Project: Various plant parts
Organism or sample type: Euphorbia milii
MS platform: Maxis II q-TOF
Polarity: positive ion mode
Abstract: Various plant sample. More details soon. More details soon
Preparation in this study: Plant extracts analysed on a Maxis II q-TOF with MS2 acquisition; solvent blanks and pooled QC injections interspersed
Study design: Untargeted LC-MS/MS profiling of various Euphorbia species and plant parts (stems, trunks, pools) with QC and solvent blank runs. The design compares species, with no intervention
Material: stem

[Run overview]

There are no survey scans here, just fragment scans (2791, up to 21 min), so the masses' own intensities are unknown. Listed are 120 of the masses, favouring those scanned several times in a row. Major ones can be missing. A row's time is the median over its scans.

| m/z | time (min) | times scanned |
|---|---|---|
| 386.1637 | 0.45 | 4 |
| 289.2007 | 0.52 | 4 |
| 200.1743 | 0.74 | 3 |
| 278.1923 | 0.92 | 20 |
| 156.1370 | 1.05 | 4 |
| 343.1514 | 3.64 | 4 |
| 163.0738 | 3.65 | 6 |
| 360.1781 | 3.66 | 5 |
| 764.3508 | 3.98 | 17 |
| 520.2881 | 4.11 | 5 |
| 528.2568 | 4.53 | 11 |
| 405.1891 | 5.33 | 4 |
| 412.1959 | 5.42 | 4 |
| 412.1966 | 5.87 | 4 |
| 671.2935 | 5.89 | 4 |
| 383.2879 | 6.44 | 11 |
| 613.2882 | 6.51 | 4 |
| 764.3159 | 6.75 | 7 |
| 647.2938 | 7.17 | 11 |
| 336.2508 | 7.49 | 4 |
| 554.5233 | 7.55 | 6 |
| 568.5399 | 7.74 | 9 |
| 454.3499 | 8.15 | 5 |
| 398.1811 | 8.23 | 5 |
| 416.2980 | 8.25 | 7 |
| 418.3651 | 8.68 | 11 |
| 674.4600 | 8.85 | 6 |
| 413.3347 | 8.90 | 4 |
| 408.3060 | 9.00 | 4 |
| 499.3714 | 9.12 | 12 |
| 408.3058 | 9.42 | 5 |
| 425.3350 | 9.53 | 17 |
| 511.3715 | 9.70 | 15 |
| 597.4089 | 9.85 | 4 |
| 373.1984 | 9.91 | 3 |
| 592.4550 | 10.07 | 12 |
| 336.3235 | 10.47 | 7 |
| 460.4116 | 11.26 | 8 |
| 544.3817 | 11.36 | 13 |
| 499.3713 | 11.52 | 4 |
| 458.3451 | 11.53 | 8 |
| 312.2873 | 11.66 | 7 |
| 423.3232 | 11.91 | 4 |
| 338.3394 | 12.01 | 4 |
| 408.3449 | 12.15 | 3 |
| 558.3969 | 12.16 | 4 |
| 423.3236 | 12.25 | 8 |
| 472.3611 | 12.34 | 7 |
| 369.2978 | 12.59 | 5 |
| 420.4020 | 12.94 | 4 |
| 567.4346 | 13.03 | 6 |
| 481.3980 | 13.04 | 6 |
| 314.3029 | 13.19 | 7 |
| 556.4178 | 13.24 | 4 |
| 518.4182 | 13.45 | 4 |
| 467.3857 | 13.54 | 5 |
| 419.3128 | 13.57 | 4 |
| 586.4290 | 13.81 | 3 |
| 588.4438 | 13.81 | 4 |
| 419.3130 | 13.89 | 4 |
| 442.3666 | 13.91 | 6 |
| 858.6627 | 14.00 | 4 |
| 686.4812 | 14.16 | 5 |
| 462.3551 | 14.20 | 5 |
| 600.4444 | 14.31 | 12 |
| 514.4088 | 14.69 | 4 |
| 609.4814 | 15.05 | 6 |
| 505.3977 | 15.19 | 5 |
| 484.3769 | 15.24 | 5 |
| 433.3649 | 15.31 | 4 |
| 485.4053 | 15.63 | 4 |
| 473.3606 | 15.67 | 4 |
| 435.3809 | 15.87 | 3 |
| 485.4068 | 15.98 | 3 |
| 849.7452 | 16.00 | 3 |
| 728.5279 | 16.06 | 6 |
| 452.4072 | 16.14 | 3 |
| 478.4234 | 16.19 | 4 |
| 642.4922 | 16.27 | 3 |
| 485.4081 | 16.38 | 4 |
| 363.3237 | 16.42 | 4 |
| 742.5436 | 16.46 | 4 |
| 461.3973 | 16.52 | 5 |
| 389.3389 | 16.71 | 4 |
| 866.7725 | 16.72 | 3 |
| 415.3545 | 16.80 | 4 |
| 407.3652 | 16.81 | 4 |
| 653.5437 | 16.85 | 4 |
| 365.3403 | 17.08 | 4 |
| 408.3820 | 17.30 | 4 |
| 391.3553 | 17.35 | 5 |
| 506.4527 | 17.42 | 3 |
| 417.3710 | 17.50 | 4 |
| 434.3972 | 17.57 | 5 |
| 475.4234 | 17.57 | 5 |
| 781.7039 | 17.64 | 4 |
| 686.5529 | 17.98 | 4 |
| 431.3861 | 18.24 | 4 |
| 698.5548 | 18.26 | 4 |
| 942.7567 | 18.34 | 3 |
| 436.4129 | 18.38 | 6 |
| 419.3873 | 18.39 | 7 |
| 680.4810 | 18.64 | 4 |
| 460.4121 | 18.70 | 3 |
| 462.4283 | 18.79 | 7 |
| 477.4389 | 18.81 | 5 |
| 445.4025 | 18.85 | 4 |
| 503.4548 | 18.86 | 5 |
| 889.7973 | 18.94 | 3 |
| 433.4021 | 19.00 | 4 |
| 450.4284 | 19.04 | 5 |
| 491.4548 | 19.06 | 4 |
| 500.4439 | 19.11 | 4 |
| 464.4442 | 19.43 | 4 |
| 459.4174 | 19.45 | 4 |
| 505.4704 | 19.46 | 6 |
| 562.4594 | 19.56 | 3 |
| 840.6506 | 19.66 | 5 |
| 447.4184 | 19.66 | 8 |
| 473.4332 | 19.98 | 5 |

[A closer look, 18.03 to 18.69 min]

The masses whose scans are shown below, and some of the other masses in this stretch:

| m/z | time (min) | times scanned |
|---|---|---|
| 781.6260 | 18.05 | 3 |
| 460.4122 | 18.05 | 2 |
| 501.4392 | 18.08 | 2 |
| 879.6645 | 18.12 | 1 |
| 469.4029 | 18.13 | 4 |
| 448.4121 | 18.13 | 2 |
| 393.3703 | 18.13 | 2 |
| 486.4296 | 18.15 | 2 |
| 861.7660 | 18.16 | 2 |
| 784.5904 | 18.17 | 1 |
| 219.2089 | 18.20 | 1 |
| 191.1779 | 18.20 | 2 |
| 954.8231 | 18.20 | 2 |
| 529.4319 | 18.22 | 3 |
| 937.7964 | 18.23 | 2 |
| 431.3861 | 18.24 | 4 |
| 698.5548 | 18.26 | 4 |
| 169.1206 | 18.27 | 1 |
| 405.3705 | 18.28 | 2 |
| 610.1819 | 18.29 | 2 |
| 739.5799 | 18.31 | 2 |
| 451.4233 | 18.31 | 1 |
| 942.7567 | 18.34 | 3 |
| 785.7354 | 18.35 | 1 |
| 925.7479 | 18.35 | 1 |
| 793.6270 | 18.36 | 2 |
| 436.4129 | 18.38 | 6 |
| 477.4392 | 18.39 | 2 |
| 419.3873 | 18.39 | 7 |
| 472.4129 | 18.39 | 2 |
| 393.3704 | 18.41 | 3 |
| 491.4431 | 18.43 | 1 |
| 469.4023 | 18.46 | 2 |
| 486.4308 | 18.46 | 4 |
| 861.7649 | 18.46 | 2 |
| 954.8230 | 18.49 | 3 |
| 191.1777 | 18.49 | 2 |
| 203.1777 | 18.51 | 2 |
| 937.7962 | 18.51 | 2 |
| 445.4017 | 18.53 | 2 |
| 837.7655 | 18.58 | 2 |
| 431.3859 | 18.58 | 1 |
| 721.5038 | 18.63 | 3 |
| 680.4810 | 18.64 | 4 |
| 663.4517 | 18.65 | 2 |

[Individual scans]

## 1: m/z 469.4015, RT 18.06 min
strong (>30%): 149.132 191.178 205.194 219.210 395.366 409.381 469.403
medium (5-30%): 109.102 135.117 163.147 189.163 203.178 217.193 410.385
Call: The ion is C32H53O2+. (p = 1.00). Likely class: Prenol lipids.
Peaks:
- 469.403 = precursor
- 409.381 = C30H49+ (C2H4O2 lost)
- 395.366 = C29H47+ (C3H6O2 lost)
- 219.210 = C16H27+
- 217.193 = C16H25+
- 205.194 = C15H25+
- 203.178 = C15H23+
- 191.178 = C14H23+
- 189.163 = C14H21+
- 163.147 = C12H19+
- 149.132 = C11H17+
- 135.117 = C10H15+
- 109.102 = C8H13+

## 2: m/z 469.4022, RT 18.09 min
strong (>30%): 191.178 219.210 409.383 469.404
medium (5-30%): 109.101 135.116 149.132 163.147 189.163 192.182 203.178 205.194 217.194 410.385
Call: The ion is C32H53O2+. (p = 1.00). Likely class: Prenol lipids.
Peaks:
- 469.404 = precursor
- 409.383 = C30H49+ (C2H4O2 lost)
- 219.210 = C16H27+
- 217.194 = C16H25+
- 205.194 = C15H25+
- 203.178 = C15H23+
- 191.178 = C14H23+
- 189.163 = C14H21+
- 163.147 = C12H19+
- 149.132 = C11H17+
- 135.116 = C10H15+
- 109.101 = C8H13+

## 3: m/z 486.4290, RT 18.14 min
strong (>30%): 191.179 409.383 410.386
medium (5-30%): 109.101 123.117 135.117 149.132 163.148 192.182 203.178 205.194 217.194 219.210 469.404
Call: Level 3: related to the [M+H]+ ion of 6a-Acetoxy-17(21)-hopene, CC(=O)OC1CC2(C)C(CCC3C4(C)CCC(C(C)C)=C4CCC32C)C2(C)CCCC(C)(C)C12, with +H3N (+17.0265 Da). 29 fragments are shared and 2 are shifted. Ion formula C32H56NO2+. The scaffold is a hypothesis.
Peaks:
- 217.194 = C16H25+
- 205.194 = C15H25+
- 203.178 = C15H23+
- 191.179 = C14H23+
- 163.148 = C12H19+
- 149.132 = C11H17+
- 135.117 = C10H15+
- 109.101 = C8H13+

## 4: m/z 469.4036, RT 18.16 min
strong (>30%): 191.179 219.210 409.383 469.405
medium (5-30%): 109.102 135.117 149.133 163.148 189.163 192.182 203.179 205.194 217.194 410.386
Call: The ion is C32H53O2+. (p = 0.99). Likely class: Prenol lipids.
Peaks:
- 469.405 = precursor
- 409.383 = C30H49+ (C2H4O2 lost)
- 219.210 = C16H27+
- 217.194 = C16H25+
- 205.194 = C15H25+
- 203.179 = C15H23+
- 191.179 = C14H23+
- 189.163 = C14H21+
- 163.148 = C12H19+
- 149.133 = C11H17+
- 135.117 = C10H15+
- 109.102 = C8H13+

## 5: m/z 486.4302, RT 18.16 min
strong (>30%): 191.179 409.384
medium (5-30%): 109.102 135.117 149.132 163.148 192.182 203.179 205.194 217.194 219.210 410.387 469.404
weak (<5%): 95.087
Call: Ion C32H56NO2+, likely [M+NH4]+ of C32H52O2; structure open. (p = 0.93). Likely class: Prenol lipids.
Structure candidates for C32H52O2 [M+NH4]+, most likely first:
- lupeol acetate, C=C(C)C1CCC2(C)CCC3(C)C(CCC4C5(C)CCC(OC(C)=O)C(C)(C)C5CCC43C)C12: 0.19
- taraxasterol acetate, C=C1CCC2(C)CCC3(C)C(CCC4C5(C)CCC(OC(C)=O)C(C)(C)C5CCC43C)C2C1C: 0.12
- Germanicol acetate, CC(=O)OC1CCC2(C)C(CCC3(C)C2CCC2C4=CC(C)(C)CCC4(C)CCC23C)C1(C)C: 0.09
- not listed: 0.60
Peaks:
- 469.404 = C32H53O2+ (NH3 lost)
- 409.384 = C30H49+ (C2H7NO2 lost)
- 219.210 = C16H27+
- 217.194 = C16H25+
- 205.194 = C15H25+
- 203.179 = C15H23+
- 191.179 = C14H23+
- 163.148 = C12H19+
- 149.132 = C11H17+
- 135.117 = C10H15+
- 109.102 = C8H13+
- 95.087 = C7H11+

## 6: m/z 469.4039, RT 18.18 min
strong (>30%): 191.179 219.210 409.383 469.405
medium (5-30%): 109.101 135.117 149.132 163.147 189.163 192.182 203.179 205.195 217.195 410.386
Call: The ion is C32H53O2+. (p = 0.99). Likely class: Prenol lipids.
Peaks:
- 469.405 = precursor
- 409.383 = C30H49+ (C2H4O2 lost)
- 219.210 = C16H27+
- 217.195 = C16H25+
- 205.195 = C15H25+
- 203.179 = C15H23+
- 191.179 = C14H23+
- 189.163 = C14H21+
- 163.147 = C12H19+
- 149.132 = C11H17+
- 135.117 = C10H15+
- 109.101 = C8H13+

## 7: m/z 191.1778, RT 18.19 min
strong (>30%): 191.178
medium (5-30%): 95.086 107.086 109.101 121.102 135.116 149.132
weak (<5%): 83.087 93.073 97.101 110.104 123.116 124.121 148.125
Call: The ion is C14H23+. (p = 1.00).
Peaks:
- 191.178 = precursor
- 149.132 = C11H17+ (C3H6 lost)
- 135.116 = C10H15+ (C4H8 lost)
- 123.116 = C9H15+ (C5H8 lost)
- 121.102 = C9H13+ (C5H10 lost)
- 109.101 = C8H13+ (C6H10 lost)
- 107.086 = C8H11+ (C6H12 lost)
- 97.101 = C7H13+ (C7H10 lost)
- 95.086 = C7H11+ (C7H12 lost)

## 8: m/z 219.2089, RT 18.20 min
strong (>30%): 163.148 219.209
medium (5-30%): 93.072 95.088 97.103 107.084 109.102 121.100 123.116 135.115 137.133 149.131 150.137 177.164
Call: The ion is C16H27+. A better scan would help confirm this. (p = 0.92).
Peaks:
- 219.209 = precursor
- 177.164 = C13H21+ (C3H6 lost)
- 163.148 = C12H19+ (C4H8 lost)
- 149.131 = C11H17+ (C5H10 lost)
- 137.133 = C10H17+ (C6H10 lost)
- 135.115 = C10H15+ (C6H12 lost)
- 123.116 = C9H15+ (C7H12 lost)
- 121.100 = C9H13+ (C7H14 lost)
- 109.102 = C8H13+
- 107.084 = C8H11+

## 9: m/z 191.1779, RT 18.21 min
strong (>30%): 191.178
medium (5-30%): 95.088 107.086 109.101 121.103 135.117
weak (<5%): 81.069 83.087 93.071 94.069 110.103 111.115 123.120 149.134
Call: The ion is C14H23+. (p = 1.00).
Peaks:
- 191.178 = precursor
- 149.134 = C11H17+ (C3H6 lost)
- 135.117 = C10H15+ (C4H8 lost)
- 121.103 = C9H13+ (C5H10 lost)
- 111.115 = C8H15+ (C6H8 lost)
- 109.101 = C8H13+ (C6H10 lost)
- 107.086 = C8H11+ (C6H12 lost)
- 93.071 = C7H9+ (C7H14 lost)
- 83.087 = C6H11+
- 81.069 = C6H9+

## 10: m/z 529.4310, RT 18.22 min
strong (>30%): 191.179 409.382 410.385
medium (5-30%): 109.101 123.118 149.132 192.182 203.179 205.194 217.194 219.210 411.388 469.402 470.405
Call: Ion formula probably C34H57O4+. A better scan would help confirm this. (p = 0.74).
Peaks:
- 469.402 = C32H53O2+ (C2H4O2 lost)
- 409.382 = C30H49+
- 219.210 = C16H27+
- 217.194 = C16H25+
- 205.194 = C15H25+
- 203.179 = C15H23+
- 191.179 = C14H23+
- 149.132 = C11H17+
- 123.118 = C9H15+
- 109.101 = C8H13+

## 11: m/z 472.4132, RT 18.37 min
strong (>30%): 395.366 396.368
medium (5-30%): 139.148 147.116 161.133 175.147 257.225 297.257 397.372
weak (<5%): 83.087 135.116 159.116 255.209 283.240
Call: Ion C31H54NO2+, likely [M+NH4]+ of C31H50O2; structure open. (p = 0.96).
Peaks:
- 395.366 = C29H47+ (C2H7NO2 lost)
- 297.257 = C22H33+
- 283.240 = C21H31+
- 257.225 = C19H29+
- 255.209 = C19H27+
- 175.147 = C13H19+
- 161.133 = C12H17+
- 159.116 = C12H15+
- 147.116 = C11H15+
- 139.148 = C10H19+
- 135.116 = C10H15+

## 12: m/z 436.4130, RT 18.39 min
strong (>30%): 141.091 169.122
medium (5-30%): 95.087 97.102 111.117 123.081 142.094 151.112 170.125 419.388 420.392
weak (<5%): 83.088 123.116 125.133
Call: The ion is C28H54NO2+. (p = 0.96).
Peaks:
- 419.388 = C28H51O2+ (NH3 lost)
- 169.122 = C10H17O2+
- 151.112 = C10H15O+
- 141.091 = C8H13O2+
- 123.116 = C9H15+
- 123.081 = C8H11O+
- 111.117 = C8H15+
- 97.102 = C7H13+
- 95.087 = C7H11+

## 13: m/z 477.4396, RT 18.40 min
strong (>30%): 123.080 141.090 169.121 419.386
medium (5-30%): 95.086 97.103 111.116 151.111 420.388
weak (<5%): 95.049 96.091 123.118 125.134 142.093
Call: The ion is C30H57N2O2+. Another ion of the same compound would help confirm this. (p = 0.91).
Peaks:
- 419.386 = C28H51O2+ (C2H6N2 lost)
- 169.121 = C10H17O2+
- 151.111 = C10H15O+
- 141.090 = C8H13O2+
- 123.080 = C8H11O+
- 111.116 = C8H15+
- 97.103 = C7H13+
- 95.086 = C7H11+

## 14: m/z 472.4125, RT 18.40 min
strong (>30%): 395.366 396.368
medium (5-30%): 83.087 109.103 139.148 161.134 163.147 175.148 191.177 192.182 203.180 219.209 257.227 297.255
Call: Ion C31H54NO2+, likely [M+NH4]+ of C31H50O2; structure open. (p = 0.93).
Peaks:
- 395.366 = C29H47+ (C2H7NO2 lost)
- 297.255 = C22H33+
- 257.227 = C19H29+
- 219.209 = C16H27+
- 203.180 = C15H23+
- 191.177 = C14H23+
- 175.148 = C13H19+
- 163.147 = C12H19+
- 139.148 = C10H19+
- 83.087 = C6H11+

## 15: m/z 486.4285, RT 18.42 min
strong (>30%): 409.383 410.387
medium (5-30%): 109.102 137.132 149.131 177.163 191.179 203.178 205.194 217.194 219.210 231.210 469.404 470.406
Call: Ion C32H56NO2+, likely [M+NH4]+ of C32H52O2; structure open. (p = 0.94). Likely class: Prenol lipids.
Structure candidates for C32H52O2 [M+NH4]+, most likely first:
- lupeol acetate, C=C(C)C1CCC2(C)CCC3(C)C(CCC4C5(C)CCC(OC(C)=O)C(C)(C)C5CCC43C)C12: 0.19
- taraxasterol acetate, C=C1CCC2(C)CCC3(C)C(CCC4C5(C)CCC(OC(C)=O)C(C)(C)C5CCC43C)C2C1C: 0.12
- Germanicol acetate, CC(=O)OC1CCC2(C)C(CCC3(C)C2CCC2C4=CC(C)(C)CCC4(C)CCC23C)C1(C)C: 0.09
- not listed: 0.60
Peaks:
- 469.404 = C32H53O2+ (NH3 lost)
- 409.383 = C30H49+ (C2H7NO2 lost)
- 231.210 = C17H27+
- 219.210 = C16H27+
- 217.194 = C16H25+
- 205.194 = C15H25+
- 203.178 = C15H23+
- 191.179 = C14H23+
- 177.163 = C13H21+
- 149.131 = C11H17+
- 137.132 = C10H17+
- 109.102 = C8H13+

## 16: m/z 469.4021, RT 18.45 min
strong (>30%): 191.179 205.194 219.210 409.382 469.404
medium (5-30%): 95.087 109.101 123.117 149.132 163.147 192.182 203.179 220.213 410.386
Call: The ion is C32H53O2+. (p = 0.99). Likely class: Prenol lipids.
Peaks:
- 469.404 = precursor
- 409.382 = C30H49+ (C2H4O2 lost)
- 219.210 = C16H27+
- 205.194 = C15H25+
- 203.179 = C15H23+
- 191.179 = C14H23+
- 163.147 = C12H19+
- 149.132 = C11H17+
- 123.117 = C9H15+
- 109.101 = C8H13+
- 95.087 = C7H11+

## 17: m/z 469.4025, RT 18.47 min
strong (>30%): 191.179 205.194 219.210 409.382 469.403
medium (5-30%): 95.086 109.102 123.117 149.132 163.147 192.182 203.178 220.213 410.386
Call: The ion is C32H53O2+. (p = 0.99). Likely class: Prenol lipids.
Peaks:
- 469.403 = precursor
- 409.382 = C30H49+ (C2H4O2 lost)
- 219.210 = C16H27+
- 205.194 = C15H25+
- 203.178 = C15H23+
- 191.179 = C14H23+
- 163.147 = C12H19+
- 149.132 = C11H17+
- 123.117 = C9H15+
- 109.102 = C8H13+
- 95.086 = C7H11+

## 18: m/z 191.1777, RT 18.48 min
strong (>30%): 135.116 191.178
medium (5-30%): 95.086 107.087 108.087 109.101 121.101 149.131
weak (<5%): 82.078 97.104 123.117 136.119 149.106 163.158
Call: The ion is C14H23+. (p = 1.00).
Peaks:
- 191.178 = precursor
- 149.131 = C11H17+ (C3H6 lost)
- 135.116 = C10H15+ (C4H8 lost)
- 123.117 = C9H15+ (C5H8 lost)
- 121.101 = C9H13+ (C5H10 lost)
- 109.101 = C8H13+ (C6H10 lost)
- 107.087 = C8H11+ (C6H12 lost)
- 95.086 = C7H11+ (C7H12 lost)

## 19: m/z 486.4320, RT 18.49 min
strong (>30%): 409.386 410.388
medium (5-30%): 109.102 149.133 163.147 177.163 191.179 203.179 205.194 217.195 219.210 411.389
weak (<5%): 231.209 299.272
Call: Ion C32H56NO2+, likely [M+NH4]+ of C32H52O2; structure open. (p = 0.92). Likely class: Prenol lipids.
Structure candidates for C32H52O2 [M+NH4]+, most likely first:
- lupeol acetate, C=C(C)C1CCC2(C)CCC3(C)C(CCC4C5(C)CCC(OC(C)=O)C(C)(C)C5CCC43C)C12: 0.19
- taraxasterol acetate, C=C1CCC2(C)CCC3(C)C(CCC4C5(C)CCC(OC(C)=O)C(C)(C)C5CCC43C)C2C1C: 0.12
- Germanicol acetate, CC(=O)OC1CCC2(C)C(CCC3(C)C2CCC2C4=CC(C)(C)CCC4(C)CCC23C)C1(C)C: 0.09
- not listed: 0.60
Peaks:
- 409.386 = C30H49+ (C2H7NO2 lost)
- 299.272 = C22H35+
- 231.209 = C17H27+
- 219.210 = C16H27+
- 217.195 = C16H25+
- 205.194 = C15H25+
- 203.179 = C15H23+
- 191.179 = C14H23+
- 177.163 = C13H21+
- 163.147 = C12H19+
- 149.133 = C11H17+
- 109.102 = C8H13+

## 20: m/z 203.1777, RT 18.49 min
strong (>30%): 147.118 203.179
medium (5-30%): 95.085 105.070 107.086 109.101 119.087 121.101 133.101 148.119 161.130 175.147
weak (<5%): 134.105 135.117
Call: The ion is C15H23+. (p = 1.00).
Peaks:
- 203.179 = precursor
- 175.147 = C13H19+ (C2H4 lost)
- 161.130 = C12H17+ (C3H6 lost)
- 147.118 = C11H15+ (C4H8 lost)
- 135.117 = C10H15+ (C5H8 lost)
- 133.101 = C10H13+ (C5H10 lost)
- 121.101 = C9H13+ (C6H10 lost)
- 119.087 = C9H11+ (C6H12 lost)
- 109.101 = C8H13+ (C7H10 lost)
- 107.086 = C8H11+ (C7H12 lost)
- 105.070 = C8H9+ (C7H14 lost)
- 95.085 = C7H11+

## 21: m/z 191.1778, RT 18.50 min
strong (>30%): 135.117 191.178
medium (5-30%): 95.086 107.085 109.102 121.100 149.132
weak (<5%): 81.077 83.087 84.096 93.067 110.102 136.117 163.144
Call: The ion is C14H23+. (p = 1.00).
Peaks:
- 191.178 = precursor
- 149.132 = C11H17+ (C3H6 lost)
- 135.117 = C10H15+ (C4H8 lost)
- 121.100 = C9H13+ (C5H10 lost)
- 109.102 = C8H13+ (C6H10 lost)
- 107.085 = C8H11+ (C6H12 lost)
- 95.086 = C7H11+ (C7H12 lost)

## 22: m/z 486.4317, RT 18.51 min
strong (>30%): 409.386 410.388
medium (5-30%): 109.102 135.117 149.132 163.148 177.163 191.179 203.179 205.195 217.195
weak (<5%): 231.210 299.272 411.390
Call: Ion C32H56NO2+, likely [M+NH4]+ of C32H52O2; structure open. (p = 0.92). Likely class: Prenol lipids.
Structure candidates for C32H52O2 [M+NH4]+, most likely first:
- lupeol acetate, C=C(C)C1CCC2(C)CCC3(C)C(CCC4C5(C)CCC(OC(C)=O)C(C)(C)C5CCC43C)C12: 0.18
- taraxasterol acetate, C=C1CCC2(C)CCC3(C)C(CCC4C5(C)CCC(OC(C)=O)C(C)(C)C5CCC43C)C2C1C: 0.12
- Germanicol acetate, CC(=O)OC1CCC2(C)C(CCC3(C)C2CCC2C4=CC(C)(C)CCC4(C)CCC23C)C1(C)C: 0.09
- not listed: 0.61
Peaks:
- 409.386 = C30H49+ (C2H7NO2 lost)
- 299.272 = C22H35+
- 231.210 = C17H27+
- 217.195 = C16H25+
- 205.195 = C15H25+
- 203.179 = C15H23+
- 191.179 = C14H23+
- 177.163 = C13H21+
- 163.148 = C12H19+
- 149.132 = C11H17+
- 135.117 = C10H15+
- 109.102 = C8H13+

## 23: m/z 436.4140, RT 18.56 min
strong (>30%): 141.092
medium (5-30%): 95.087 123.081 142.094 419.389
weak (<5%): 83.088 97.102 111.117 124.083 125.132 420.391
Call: The ion is C28H54NO2+. (p = 0.96).
Peaks:
- 419.389 = C28H51O2+ (NH3 lost)
- 141.092 = C8H13O2+
- 123.081 = C8H11O+
- 95.087 = C7H11+

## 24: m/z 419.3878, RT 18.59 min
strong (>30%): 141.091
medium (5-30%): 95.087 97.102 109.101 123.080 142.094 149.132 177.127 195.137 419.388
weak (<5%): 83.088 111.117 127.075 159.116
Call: The ion is C28H51O2+. Another ion of the same compound would help confirm this. (p = 0.93).
Peaks:
- 419.388 = precursor
- 195.137 = C12H19O2+
- 177.127 = C12H17O+
- 149.132 = C11H17+
- 141.091 = C8H13O2+
- 123.080 = C8H11O+
- 109.101 = C8H13+
- 97.102 = C7H13+
- 95.087 = C7H11+

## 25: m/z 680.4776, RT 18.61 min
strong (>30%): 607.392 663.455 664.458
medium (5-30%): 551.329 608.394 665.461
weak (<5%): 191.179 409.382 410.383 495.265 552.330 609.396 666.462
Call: The ion is C42H67NO4P+. Another ion of the same compound would help confirm this. (p = 0.91).
Peaks:
- 663.455 = C42H64O4P+ (NH3 lost)
- 607.392 = C38H56O4P+ (C4H11N lost)
- 551.329 = C34H48O4P+
- 409.382 = C30H49+

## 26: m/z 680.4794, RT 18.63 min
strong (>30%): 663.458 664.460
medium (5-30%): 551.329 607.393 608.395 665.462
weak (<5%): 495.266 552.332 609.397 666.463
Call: The ion is C42H67NO4P+. Another ion of the same compound would help confirm this. (p = 0.92).
Peaks:
- 663.458 = C42H64O4P+ (NH3 lost)
- 607.393 = C38H56O4P+ (C4H11N lost)
- 551.329 = C34H48O4P+

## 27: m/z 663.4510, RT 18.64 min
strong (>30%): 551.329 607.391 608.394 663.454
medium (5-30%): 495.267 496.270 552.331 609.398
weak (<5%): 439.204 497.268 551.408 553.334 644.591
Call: [M+H]+, C42H63O4P, P(=O)(Oc1ccc(C(C)(C)C)cc1C(C)(C)C)(Oc1ccc(C(C)(C)C)cc1C(C)(C)C)Oc1ccc(C(C)(C)C)cc1C(C)(C)C, Tris(2,4-di-tert-butylphenyl)phosphate [level 2]. Belongs to Organic acids and derivatives / Organic phosphoric acids and derivatives.
Peaks:
- 663.454 = precursor
- 607.391 = C38H56O4P+ (C4H8 lost)
- 551.329 = C34H48O4P+
- 495.267 = C30H40O4P+
- 439.204 = C26H32O4P+

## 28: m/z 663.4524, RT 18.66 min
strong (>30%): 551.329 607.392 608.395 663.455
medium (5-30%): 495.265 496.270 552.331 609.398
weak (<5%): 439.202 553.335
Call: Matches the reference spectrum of Tris(2,4-di-tert-butylphenyl)phosphate. Formula C42H63O4P, ion [M+H]+, structure CC(C)(C)c1ccc(OP(=O)(Oc2ccc(C(C)(C)C)cc2C(C)(C)C)Oc2ccc(C(C)(C)C)cc2C(C)(C)C)c(C(C)(C)C)c1. Belongs to Organic acids and derivatives > Organic phosphoric acids and derivatives.
Peaks:
- 663.455 = precursor
- 607.392 = C38H56O4P+ (C4H8 lost)
- 551.329 = C34H48O4P+
- 495.265 = C30H40O4P+
- 439.202 = C26H32O4P+

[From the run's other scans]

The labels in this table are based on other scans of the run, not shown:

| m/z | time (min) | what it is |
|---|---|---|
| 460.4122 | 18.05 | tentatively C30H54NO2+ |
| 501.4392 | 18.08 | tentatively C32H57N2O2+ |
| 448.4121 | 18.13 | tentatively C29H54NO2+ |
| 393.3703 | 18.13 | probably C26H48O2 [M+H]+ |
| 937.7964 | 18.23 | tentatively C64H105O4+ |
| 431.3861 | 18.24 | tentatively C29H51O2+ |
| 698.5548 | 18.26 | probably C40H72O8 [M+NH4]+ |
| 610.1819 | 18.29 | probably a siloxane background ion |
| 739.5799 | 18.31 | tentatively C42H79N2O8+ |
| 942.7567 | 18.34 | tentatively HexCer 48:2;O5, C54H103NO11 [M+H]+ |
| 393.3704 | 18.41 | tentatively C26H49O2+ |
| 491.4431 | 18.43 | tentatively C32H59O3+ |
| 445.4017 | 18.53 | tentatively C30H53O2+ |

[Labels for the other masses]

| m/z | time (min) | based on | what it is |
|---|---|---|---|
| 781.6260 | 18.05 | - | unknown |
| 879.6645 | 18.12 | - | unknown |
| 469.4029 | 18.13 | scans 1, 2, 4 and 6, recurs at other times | C32H53O2+ (perhaps background, or a peak's tail) |
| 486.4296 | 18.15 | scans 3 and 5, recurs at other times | probably C32H52O2 [M+NH4]+ (perhaps background, or a peak's tail) |
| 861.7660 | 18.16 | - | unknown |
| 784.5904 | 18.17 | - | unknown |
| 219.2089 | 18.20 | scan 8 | probably C16H27+ |
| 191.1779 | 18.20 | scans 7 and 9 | C14H23+ |
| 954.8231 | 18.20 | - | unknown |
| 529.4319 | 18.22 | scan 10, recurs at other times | tentatively C34H57O4+ (perhaps background, or a peak's tail) |
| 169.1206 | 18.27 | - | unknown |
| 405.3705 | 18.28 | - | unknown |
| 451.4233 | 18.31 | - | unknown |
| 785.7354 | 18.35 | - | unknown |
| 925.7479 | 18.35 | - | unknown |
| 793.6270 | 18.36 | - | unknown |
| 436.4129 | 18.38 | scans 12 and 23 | C28H54NO2+ |
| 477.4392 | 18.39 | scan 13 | probably C30H57N2O2+ |
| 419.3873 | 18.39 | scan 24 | probably C28H51O2+ |
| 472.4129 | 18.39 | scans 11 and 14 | probably C31H50O2 [M+NH4]+ |
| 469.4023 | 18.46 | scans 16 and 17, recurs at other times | C32H53O2+ (perhaps background, or a peak's tail) |
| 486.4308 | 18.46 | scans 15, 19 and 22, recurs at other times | probably C32H52O2 [M+NH4]+ (perhaps background, or a peak's tail) |
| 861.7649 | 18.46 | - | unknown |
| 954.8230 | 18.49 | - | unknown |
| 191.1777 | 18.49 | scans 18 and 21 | C14H23+ |
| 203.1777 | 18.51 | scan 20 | C15H23+ |
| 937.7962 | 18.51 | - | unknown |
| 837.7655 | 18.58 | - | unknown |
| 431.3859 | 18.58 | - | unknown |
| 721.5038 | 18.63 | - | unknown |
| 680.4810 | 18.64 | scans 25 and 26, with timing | probably [M+NH4]+ of the molecule that gives 663.4517 (putatively Tris(2,4-di-tert-butylphenyl)phosphate), usually a lab contaminant |
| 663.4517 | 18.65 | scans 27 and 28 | putatively Tris(2,4-di-tert-butylphenyl)phosphate, C42H63O4P [M+H]+, usually a lab contaminant |

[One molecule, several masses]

- At 18.65 min, 2 masses probably come from one molecule, putatively Tris(2,4-di-tert-butylphenyl)phosphate (C42H63O4P), usually a lab contaminant: 663.4517 [M+H]+ and 680.4810 [M+NH4]+.